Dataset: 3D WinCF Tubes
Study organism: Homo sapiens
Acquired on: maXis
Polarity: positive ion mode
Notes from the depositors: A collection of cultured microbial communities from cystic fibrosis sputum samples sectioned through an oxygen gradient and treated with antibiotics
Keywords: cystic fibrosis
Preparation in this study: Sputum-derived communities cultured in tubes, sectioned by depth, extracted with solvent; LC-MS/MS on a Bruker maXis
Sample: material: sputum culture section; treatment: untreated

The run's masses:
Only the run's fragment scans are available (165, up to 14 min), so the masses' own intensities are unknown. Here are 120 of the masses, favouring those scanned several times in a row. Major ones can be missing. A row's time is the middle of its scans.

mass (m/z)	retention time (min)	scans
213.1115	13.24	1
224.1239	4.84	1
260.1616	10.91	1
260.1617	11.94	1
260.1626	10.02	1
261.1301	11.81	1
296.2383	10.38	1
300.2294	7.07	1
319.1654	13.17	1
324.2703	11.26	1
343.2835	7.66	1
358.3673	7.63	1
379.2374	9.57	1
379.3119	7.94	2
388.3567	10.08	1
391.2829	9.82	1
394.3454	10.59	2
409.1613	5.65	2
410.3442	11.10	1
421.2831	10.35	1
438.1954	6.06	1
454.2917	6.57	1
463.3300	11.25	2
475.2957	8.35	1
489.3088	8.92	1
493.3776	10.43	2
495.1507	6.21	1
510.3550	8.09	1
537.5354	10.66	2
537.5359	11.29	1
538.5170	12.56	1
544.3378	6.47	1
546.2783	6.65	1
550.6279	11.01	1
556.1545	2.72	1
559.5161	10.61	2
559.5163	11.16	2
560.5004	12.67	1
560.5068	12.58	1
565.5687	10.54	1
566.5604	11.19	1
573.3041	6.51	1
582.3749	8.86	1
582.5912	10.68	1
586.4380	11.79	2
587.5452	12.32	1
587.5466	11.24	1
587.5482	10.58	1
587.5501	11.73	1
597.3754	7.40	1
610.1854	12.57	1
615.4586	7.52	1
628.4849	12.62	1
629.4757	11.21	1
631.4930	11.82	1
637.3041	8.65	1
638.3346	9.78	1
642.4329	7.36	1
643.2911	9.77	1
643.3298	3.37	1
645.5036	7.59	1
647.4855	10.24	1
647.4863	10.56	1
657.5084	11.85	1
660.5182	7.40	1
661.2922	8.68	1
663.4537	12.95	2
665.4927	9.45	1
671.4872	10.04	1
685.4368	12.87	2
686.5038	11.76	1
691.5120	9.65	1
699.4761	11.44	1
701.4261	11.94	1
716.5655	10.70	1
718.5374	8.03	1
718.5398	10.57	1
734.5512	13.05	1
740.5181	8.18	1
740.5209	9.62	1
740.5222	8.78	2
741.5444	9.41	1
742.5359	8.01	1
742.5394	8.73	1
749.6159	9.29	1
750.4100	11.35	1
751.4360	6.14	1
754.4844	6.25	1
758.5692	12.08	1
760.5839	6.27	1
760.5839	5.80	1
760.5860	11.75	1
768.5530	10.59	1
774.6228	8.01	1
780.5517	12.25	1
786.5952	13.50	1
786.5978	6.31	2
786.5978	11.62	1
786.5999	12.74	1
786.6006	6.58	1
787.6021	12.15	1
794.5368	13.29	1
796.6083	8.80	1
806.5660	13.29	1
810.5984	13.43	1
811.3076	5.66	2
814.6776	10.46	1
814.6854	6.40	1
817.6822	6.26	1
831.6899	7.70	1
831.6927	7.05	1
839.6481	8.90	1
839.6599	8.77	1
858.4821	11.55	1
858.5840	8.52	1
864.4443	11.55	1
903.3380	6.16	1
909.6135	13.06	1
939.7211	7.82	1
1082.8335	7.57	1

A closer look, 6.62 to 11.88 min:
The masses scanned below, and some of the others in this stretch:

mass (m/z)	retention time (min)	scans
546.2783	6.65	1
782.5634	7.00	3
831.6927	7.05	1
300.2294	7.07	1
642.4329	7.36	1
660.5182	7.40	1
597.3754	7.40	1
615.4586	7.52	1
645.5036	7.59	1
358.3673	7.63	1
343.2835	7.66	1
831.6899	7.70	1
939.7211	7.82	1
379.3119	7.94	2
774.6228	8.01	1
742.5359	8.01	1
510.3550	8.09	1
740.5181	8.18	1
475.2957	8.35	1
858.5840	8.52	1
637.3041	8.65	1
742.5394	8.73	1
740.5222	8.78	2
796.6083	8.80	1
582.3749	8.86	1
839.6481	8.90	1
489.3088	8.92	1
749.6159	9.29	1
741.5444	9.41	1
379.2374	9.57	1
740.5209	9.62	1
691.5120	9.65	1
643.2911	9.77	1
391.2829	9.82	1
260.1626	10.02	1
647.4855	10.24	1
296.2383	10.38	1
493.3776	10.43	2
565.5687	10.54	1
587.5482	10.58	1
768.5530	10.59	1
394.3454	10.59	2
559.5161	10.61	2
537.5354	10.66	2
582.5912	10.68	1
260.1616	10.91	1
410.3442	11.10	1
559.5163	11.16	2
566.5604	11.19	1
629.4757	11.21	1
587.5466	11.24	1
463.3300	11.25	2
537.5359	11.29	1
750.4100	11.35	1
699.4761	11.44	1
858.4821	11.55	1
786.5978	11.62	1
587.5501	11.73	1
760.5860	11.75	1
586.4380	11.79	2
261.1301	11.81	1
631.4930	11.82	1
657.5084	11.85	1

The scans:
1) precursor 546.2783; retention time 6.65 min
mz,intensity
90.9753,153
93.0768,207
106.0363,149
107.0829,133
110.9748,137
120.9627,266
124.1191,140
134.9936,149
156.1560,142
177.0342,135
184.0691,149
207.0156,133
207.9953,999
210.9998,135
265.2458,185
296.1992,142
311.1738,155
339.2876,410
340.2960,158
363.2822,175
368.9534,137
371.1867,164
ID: Ion formula probably C24H46NNaO9P+. A better scan would help confirm this.

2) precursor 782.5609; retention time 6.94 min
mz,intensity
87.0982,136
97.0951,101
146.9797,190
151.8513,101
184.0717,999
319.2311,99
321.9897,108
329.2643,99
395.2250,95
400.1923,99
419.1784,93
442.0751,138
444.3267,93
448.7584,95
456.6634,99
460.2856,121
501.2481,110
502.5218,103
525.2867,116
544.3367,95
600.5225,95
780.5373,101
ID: Ion formula probably C42H82NNaO8P+. This ion alone may not settle the call.

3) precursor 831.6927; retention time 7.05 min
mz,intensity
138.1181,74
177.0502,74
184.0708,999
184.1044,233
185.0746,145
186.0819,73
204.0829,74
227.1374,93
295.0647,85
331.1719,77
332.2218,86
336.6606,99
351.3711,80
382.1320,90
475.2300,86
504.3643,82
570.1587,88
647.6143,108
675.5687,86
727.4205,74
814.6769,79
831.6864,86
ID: Tentatively the lipid SM 42:1;O3 (C47H95N2O7P, [M+H]+). Confidence 0.57.
Fragment ions:
227.1374 C11H19N2O3+
332.2218 C20H30NO3+
351.3711 C23H47N2+
675.5687 C39H80O6P+ (loss of C8H16N2O)
831.6864 C47H96N2O7P+ (precursor)

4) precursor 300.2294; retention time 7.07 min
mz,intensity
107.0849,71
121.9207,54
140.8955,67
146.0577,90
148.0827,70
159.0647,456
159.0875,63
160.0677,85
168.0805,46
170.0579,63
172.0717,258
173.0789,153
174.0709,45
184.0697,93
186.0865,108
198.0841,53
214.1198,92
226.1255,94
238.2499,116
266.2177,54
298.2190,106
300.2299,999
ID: Ion formula probably C20H30NO+. A better scan would help confirm this.

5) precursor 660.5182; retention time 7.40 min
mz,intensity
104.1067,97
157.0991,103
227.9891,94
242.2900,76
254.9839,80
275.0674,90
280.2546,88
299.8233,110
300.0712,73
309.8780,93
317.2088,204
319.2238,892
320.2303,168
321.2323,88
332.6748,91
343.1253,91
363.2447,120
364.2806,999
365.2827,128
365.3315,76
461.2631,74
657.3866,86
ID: Ion formula probably C40H70NO6+. Confidence 0.81.
Fragment ions:
104.1067 C5H14NO+
317.2088 C20H29O3+
319.2238 C20H31O3+

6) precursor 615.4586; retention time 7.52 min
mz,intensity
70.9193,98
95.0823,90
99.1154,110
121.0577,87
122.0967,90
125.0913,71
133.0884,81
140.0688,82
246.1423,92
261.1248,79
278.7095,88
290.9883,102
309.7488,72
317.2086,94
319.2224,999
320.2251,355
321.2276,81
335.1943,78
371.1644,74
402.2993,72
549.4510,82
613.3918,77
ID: Ion formula probably C36H64NaO6+. A better scan would help confirm this. Confidence 0.85.
Fragment ions:
99.1154 C7H15+
319.2224 C18H32NaO3+

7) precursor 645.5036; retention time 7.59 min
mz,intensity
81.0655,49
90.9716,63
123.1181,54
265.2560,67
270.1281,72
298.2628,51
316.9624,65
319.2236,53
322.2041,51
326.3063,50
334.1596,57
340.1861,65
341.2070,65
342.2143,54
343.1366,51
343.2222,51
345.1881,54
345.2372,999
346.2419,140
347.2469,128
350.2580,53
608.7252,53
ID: Formula candidates: C35H69N2O8+, score 0.10. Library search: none.

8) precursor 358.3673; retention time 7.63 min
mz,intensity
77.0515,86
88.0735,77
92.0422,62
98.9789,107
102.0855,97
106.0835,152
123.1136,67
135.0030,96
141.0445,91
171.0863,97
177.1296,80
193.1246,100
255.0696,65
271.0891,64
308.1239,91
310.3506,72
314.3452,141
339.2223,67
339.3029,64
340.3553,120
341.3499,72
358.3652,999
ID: Ion formula probably C22H48NO2+.

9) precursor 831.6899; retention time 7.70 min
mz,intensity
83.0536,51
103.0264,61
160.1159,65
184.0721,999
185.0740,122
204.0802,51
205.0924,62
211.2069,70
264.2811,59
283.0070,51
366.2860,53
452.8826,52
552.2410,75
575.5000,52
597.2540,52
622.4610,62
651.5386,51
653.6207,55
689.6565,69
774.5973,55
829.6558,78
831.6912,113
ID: Ion formula probably C47H96N2O7P+. A better scan would help confirm this. Confidence 0.72.
Fragment ions:
204.0802 C15H10N+
651.5386 C35H76N2O6P+ (loss of C12H20O)
831.6912 C47H96N2O7P+ (precursor)

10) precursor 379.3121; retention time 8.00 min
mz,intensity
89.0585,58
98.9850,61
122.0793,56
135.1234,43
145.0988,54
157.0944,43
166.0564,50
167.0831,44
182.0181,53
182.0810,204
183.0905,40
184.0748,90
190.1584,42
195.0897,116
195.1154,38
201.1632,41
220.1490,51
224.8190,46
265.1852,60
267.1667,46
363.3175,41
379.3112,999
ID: Low-mass fragments fit 89.0585 C4H9O2+. Often a marker: 89.0585 (polyethylene glycol unit); isomers are possible. Formula: undetermined. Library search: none.

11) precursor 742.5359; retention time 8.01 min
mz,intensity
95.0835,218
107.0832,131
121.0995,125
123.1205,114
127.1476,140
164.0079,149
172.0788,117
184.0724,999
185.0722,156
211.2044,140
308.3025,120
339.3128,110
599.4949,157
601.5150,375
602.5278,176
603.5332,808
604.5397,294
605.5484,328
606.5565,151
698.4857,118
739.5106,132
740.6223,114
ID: Ion formula probably C41H77NO8P+. Confidence 0.85.
Fragment ions:
121.0995 C9H13+
127.1476 C9H19+
211.2044 C14H27O+
601.5150 C39H69O4+ (loss of C2H8NO4P)
602.5278 C35H73NO4P+ (loss of C6H4O4)
603.5332 C39H71O4+ (loss of C2H6NO4P)
605.5484 C39H73O4+ (loss of C2H4NO4P)

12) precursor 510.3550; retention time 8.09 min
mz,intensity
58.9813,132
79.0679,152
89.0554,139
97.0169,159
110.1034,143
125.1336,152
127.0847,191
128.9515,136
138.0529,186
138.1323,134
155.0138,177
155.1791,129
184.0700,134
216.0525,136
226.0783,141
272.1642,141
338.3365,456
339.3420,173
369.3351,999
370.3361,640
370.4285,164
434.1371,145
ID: Ion formula probably C25H53NO7P+.

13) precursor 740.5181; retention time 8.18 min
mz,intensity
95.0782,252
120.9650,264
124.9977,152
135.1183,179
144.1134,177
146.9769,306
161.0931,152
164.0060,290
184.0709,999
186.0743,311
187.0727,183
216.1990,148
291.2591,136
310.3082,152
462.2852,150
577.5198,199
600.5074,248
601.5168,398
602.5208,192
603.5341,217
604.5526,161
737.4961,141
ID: Ion formula probably C41H75NO8P+.

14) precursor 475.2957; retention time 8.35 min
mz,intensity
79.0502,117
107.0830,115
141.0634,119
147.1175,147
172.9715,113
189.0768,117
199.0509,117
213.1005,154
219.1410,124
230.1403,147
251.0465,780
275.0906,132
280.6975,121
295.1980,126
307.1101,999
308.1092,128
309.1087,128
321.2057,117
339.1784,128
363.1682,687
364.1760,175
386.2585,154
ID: Ion formula probably C28H44O4P+. Confidence 0.54.
Fragment ions:
147.1175 C11H15+
199.0509 C9H12O3P+
307.1101 C16H20O4P+ (loss of C12H24)
363.1682 C20H28O4P+ (loss of C8H16)
Possible structures for C28H43O4P [M+H]+ (probability):
CC(C)(C)CC(C)(C)c1ccc(OP(=O)(O)Oc2ccc(C(C)(C)CC(C)(C)C)cc2)cc1 (0.31)
bis(4-tert-butylphenyl) 2-ethylhexyl phosphate, CCCCC(CC)COP(=O)(Oc1ccc(C(C)(C)C)cc1)Oc1ccc(C(C)(C)C)cc1 (0.05)
bis(2,4-ditert-butylphenyl) hydrogen phosphate, CC(C)(C)c1ccc(OP(=O)(O)Oc2ccc(C(C)(C)C)cc2C(C)(C)C)c(C(C)(C)C)c1 (0.05)
bis(4-octylphenyl) hydrogen phosphate, CCCCCCCCc1ccc(OP(=O)(O)Oc2ccc(CCCCCCCC)cc2)cc1 (0.03)
none of these (0.56)

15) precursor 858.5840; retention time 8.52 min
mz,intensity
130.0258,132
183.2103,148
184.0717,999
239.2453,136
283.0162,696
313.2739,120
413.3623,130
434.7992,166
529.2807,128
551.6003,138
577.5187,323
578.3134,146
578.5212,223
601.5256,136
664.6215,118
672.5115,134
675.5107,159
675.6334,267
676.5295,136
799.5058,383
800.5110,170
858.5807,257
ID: Ion formula probably C46H85NO11P+. Confidence 0.57.
Fragment ions:
130.0258 CH9NO4P+
183.2103 C13H27+
313.2739 C19H37O3+
413.3623 C25H49O4+
577.5187 C37H69O4+
578.5212 C33H73NO4P+
664.6215 C42H82NO4+ (loss of C4H3O7P)
675.5107 C41H72O5P+ (loss of C5H13NO6)
799.5058 C43H76O11P+ (loss of C3H9N)
858.5807 C46H85NO11P+ (precursor)

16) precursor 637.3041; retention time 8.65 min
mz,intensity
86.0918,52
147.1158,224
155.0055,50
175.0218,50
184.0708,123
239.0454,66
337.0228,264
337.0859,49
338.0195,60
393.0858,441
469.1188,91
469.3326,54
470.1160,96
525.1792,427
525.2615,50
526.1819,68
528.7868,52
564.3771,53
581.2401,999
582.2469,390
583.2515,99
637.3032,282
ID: Ion formula probably C33H51O8P2+. Confidence 0.58.
Fragment ions:
147.1158 C11H15+
337.0859 C23H13O3+
393.0858 C15H23O8P2+
469.1188 C21H27O8P2+ (loss of C12H24)
525.1792 C25H35O8P2+ (loss of C8H16)
581.2401 C29H43O8P2+ (loss of C4H8)
637.3032 C33H51O8P2+ (precursor)
Possible structures for C33H50O8P2 [M+H]+ (probability):
CC(C)(C)c1ccc(OP2(=O)OCC3(CO2)COP(=O)(Oc2ccc(C(C)(C)C)cc2C(C)(C)C)OC3)c(C(C)(C)C)c1 (0.47)
none of these (0.53)

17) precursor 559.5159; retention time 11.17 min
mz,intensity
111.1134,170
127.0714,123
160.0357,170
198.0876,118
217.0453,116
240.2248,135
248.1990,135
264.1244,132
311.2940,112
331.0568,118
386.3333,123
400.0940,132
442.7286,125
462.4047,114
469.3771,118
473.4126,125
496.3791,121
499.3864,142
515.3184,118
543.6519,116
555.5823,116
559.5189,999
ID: The ion is C34H68N2NaO2+. This ion alone may not settle the call.

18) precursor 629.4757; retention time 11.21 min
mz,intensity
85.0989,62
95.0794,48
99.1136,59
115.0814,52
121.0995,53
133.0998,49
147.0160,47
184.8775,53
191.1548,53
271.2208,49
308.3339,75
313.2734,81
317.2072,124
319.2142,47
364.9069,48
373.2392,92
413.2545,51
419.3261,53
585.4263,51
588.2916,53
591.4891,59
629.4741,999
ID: Ion formula probably C37H66NaO6+. This ion alone may not settle the call.

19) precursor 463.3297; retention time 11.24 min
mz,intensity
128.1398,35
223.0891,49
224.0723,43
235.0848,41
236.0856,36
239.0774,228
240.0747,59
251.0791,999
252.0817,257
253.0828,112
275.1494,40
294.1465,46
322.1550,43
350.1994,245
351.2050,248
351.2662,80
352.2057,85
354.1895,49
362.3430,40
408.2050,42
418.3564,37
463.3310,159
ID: Tentatively 1,4-bis(octylamino)anthracene-9,10-dione, CCCCCCCCNc1ccc(NCCCCCCCC)c2c1C(=O)c1ccccc1C2=O or a related isomer (C30H42N2O2, [M+H]+). Confidence 0.52. Likely class: Anthracenes.
Fragment ions:
235.0848 C15H11N2O+
251.0791 C15H11N2O2+
294.1465 C19H20NO2+ (loss of C11H23N)
351.2050 C22H27N2O2+ (loss of C8H16)
351.2662 C25H35O+ (loss of C5H8N2O)
463.3310 C30H43N2O2+ (precursor)

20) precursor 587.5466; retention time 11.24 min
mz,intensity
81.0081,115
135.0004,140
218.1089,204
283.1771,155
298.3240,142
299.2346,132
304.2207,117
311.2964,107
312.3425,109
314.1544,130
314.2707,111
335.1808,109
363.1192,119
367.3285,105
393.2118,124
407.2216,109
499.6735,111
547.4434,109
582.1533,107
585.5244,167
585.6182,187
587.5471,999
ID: Ion formula probably C36H72N2NaO2+. This ion alone may not settle the call.

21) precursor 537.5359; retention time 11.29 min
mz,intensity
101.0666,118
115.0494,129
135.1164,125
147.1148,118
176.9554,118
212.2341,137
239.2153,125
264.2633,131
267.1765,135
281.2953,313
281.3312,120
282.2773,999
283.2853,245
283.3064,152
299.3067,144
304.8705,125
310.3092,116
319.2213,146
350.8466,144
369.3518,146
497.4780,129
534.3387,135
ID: The ion is C34H69N2O2+. A better scan would help confirm this.

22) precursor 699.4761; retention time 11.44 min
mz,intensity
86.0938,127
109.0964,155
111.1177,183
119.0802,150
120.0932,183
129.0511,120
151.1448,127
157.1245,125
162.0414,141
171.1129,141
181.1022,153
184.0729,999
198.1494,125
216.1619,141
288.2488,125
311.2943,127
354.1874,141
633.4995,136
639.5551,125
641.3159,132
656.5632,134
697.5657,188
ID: Low-mass fragments fit 119.0802 C4H11N2O2+, 111.1177 C8H15+. Formula: undetermined. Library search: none.

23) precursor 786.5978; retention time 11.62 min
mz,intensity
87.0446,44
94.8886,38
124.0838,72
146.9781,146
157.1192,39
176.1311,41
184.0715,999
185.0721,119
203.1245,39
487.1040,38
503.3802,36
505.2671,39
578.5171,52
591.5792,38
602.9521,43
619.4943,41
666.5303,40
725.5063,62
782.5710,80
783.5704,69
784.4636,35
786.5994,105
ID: Ion formula probably C44H85NO8P+. Confidence 0.90. Likely class: Glycerophospholipids.
Fragment ions:
87.0446 C4H7O2+
786.5994 C44H85NO8P+ (precursor)

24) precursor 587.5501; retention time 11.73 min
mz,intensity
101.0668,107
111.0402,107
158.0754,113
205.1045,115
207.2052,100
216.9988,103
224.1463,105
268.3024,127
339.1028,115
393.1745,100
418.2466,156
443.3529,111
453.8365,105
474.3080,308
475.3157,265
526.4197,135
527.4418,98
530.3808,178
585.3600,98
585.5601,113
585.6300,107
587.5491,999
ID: The ion is C36H72N2NaO2+. This ion alone may not settle the call. Much of the strong signal is not assigned to this ion.

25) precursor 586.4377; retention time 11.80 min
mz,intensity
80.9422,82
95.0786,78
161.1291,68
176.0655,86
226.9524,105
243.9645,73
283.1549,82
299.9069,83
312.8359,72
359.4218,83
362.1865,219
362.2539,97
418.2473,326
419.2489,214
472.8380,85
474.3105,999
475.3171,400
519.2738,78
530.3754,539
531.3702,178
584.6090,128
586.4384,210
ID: Ion formula probably C38H56N3O2+. A better scan would help confirm this. Confidence 0.73.
Fragment ions:
161.1291 C7H17N2O2+
362.1865 C22H24N3O2+
418.2473 C26H32N3O2+ (loss of C12H24)
474.3105 C30H40N3O2+ (loss of C8H16)
530.3754 C34H48N3O2+ (loss of C4H8)
586.4384 C38H56N3O2+ (precursor)

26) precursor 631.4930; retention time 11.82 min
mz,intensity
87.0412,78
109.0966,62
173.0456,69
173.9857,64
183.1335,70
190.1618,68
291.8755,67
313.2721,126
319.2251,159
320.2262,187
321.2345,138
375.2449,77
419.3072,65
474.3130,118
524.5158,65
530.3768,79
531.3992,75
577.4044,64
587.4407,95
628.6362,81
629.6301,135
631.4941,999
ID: Ion formula probably C39H67O6+. A better scan would help confirm this.

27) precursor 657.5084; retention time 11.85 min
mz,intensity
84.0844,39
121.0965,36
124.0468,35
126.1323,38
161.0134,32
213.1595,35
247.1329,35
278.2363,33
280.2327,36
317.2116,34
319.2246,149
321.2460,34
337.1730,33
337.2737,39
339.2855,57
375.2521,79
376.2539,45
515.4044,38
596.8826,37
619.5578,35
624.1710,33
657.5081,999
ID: Ion formula probably C39H70NaO6+. This ion alone may not settle the call.

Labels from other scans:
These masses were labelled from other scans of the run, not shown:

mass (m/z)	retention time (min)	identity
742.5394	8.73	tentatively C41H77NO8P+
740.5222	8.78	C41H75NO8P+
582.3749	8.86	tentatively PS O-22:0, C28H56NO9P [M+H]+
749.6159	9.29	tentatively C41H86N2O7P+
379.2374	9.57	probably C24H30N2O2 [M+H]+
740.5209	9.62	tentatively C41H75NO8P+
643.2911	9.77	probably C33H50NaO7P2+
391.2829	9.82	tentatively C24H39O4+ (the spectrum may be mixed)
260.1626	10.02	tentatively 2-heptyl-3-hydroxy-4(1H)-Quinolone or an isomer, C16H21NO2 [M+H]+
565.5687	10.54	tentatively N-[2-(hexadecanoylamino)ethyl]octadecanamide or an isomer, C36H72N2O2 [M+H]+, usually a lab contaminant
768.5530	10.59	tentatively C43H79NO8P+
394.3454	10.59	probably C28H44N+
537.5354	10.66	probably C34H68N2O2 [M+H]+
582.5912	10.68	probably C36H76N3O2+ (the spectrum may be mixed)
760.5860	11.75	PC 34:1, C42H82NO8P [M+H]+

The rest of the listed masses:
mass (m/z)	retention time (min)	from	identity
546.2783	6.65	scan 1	tentatively C24H46NNaO9P+
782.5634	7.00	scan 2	tentatively C42H82NNaO8P+
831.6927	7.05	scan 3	tentatively SM 42:1;O3, C47H95N2O7P [M+H]+
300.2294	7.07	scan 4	tentatively C20H30NO+
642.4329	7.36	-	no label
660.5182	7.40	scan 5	tentatively C40H70NO6+
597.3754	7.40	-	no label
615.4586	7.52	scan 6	tentatively C36H64NaO6+
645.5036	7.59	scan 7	no label
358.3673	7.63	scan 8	tentatively C22H48NO2+
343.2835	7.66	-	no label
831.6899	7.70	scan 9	tentatively C47H96N2O7P+
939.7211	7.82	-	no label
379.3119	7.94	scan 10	no label
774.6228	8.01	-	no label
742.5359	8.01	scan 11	tentatively C41H77NO8P+
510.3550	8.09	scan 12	tentatively C25H53NO7P+
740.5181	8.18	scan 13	tentatively C41H75NO8P+
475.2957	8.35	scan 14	tentatively C28H44O4P+
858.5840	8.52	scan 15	tentatively C46H85NO11P+
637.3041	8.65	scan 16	tentatively C33H51O8P2+
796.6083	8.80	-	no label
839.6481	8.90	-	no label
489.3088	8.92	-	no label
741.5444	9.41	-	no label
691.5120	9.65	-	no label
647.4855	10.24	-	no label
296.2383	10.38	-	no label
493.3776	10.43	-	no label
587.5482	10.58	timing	probably [M+Na]+ of the molecule that gives 565.5687 (tentatively N-[2-(hexadecanoylamino)ethyl]octadecanamide or an isomer), usually a lab contaminant
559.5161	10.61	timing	probably [M+Na]+ of the molecule that gives 537.5354 (C34H68N2O2)
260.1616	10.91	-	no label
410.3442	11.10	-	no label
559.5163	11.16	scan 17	probably C34H68N2NaO2+
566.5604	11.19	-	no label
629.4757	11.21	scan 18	tentatively C37H66NaO6+
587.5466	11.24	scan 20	tentatively C36H72N2NaO2+
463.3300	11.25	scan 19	tentatively 1,4-bis(octylamino)anthracene-9,10-dione or an isomer, C30H42N2O2 [M+H]+, usually a lab contaminant
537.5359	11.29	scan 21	probably C34H69N2O2+
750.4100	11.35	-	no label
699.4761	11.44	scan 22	no label
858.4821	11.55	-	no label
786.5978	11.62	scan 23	tentatively C44H85NO8P+
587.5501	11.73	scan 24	probably C36H72N2NaO2+ (the spectrum may be mixed)
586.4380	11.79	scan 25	tentatively C38H56N3O2+
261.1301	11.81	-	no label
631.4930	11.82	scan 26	tentatively C39H67O6+
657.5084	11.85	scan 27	tentatively C39H70NaO6+

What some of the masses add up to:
- At 10.54 min, 2 masses probably come from one molecule, tentatively N-[2-(hexadecanoylamino)ethyl]octadecanamide or an isomer (C36H72N2O2), usually a lab contaminant: 565.5687 [M+H]+ and 587.5482 [M+Na]+.
- At 10.66 min, 2 masses probably come from one molecule, C34H68N2O2: 537.5354 [M+H]+ and 559.5161 [M+Na]+.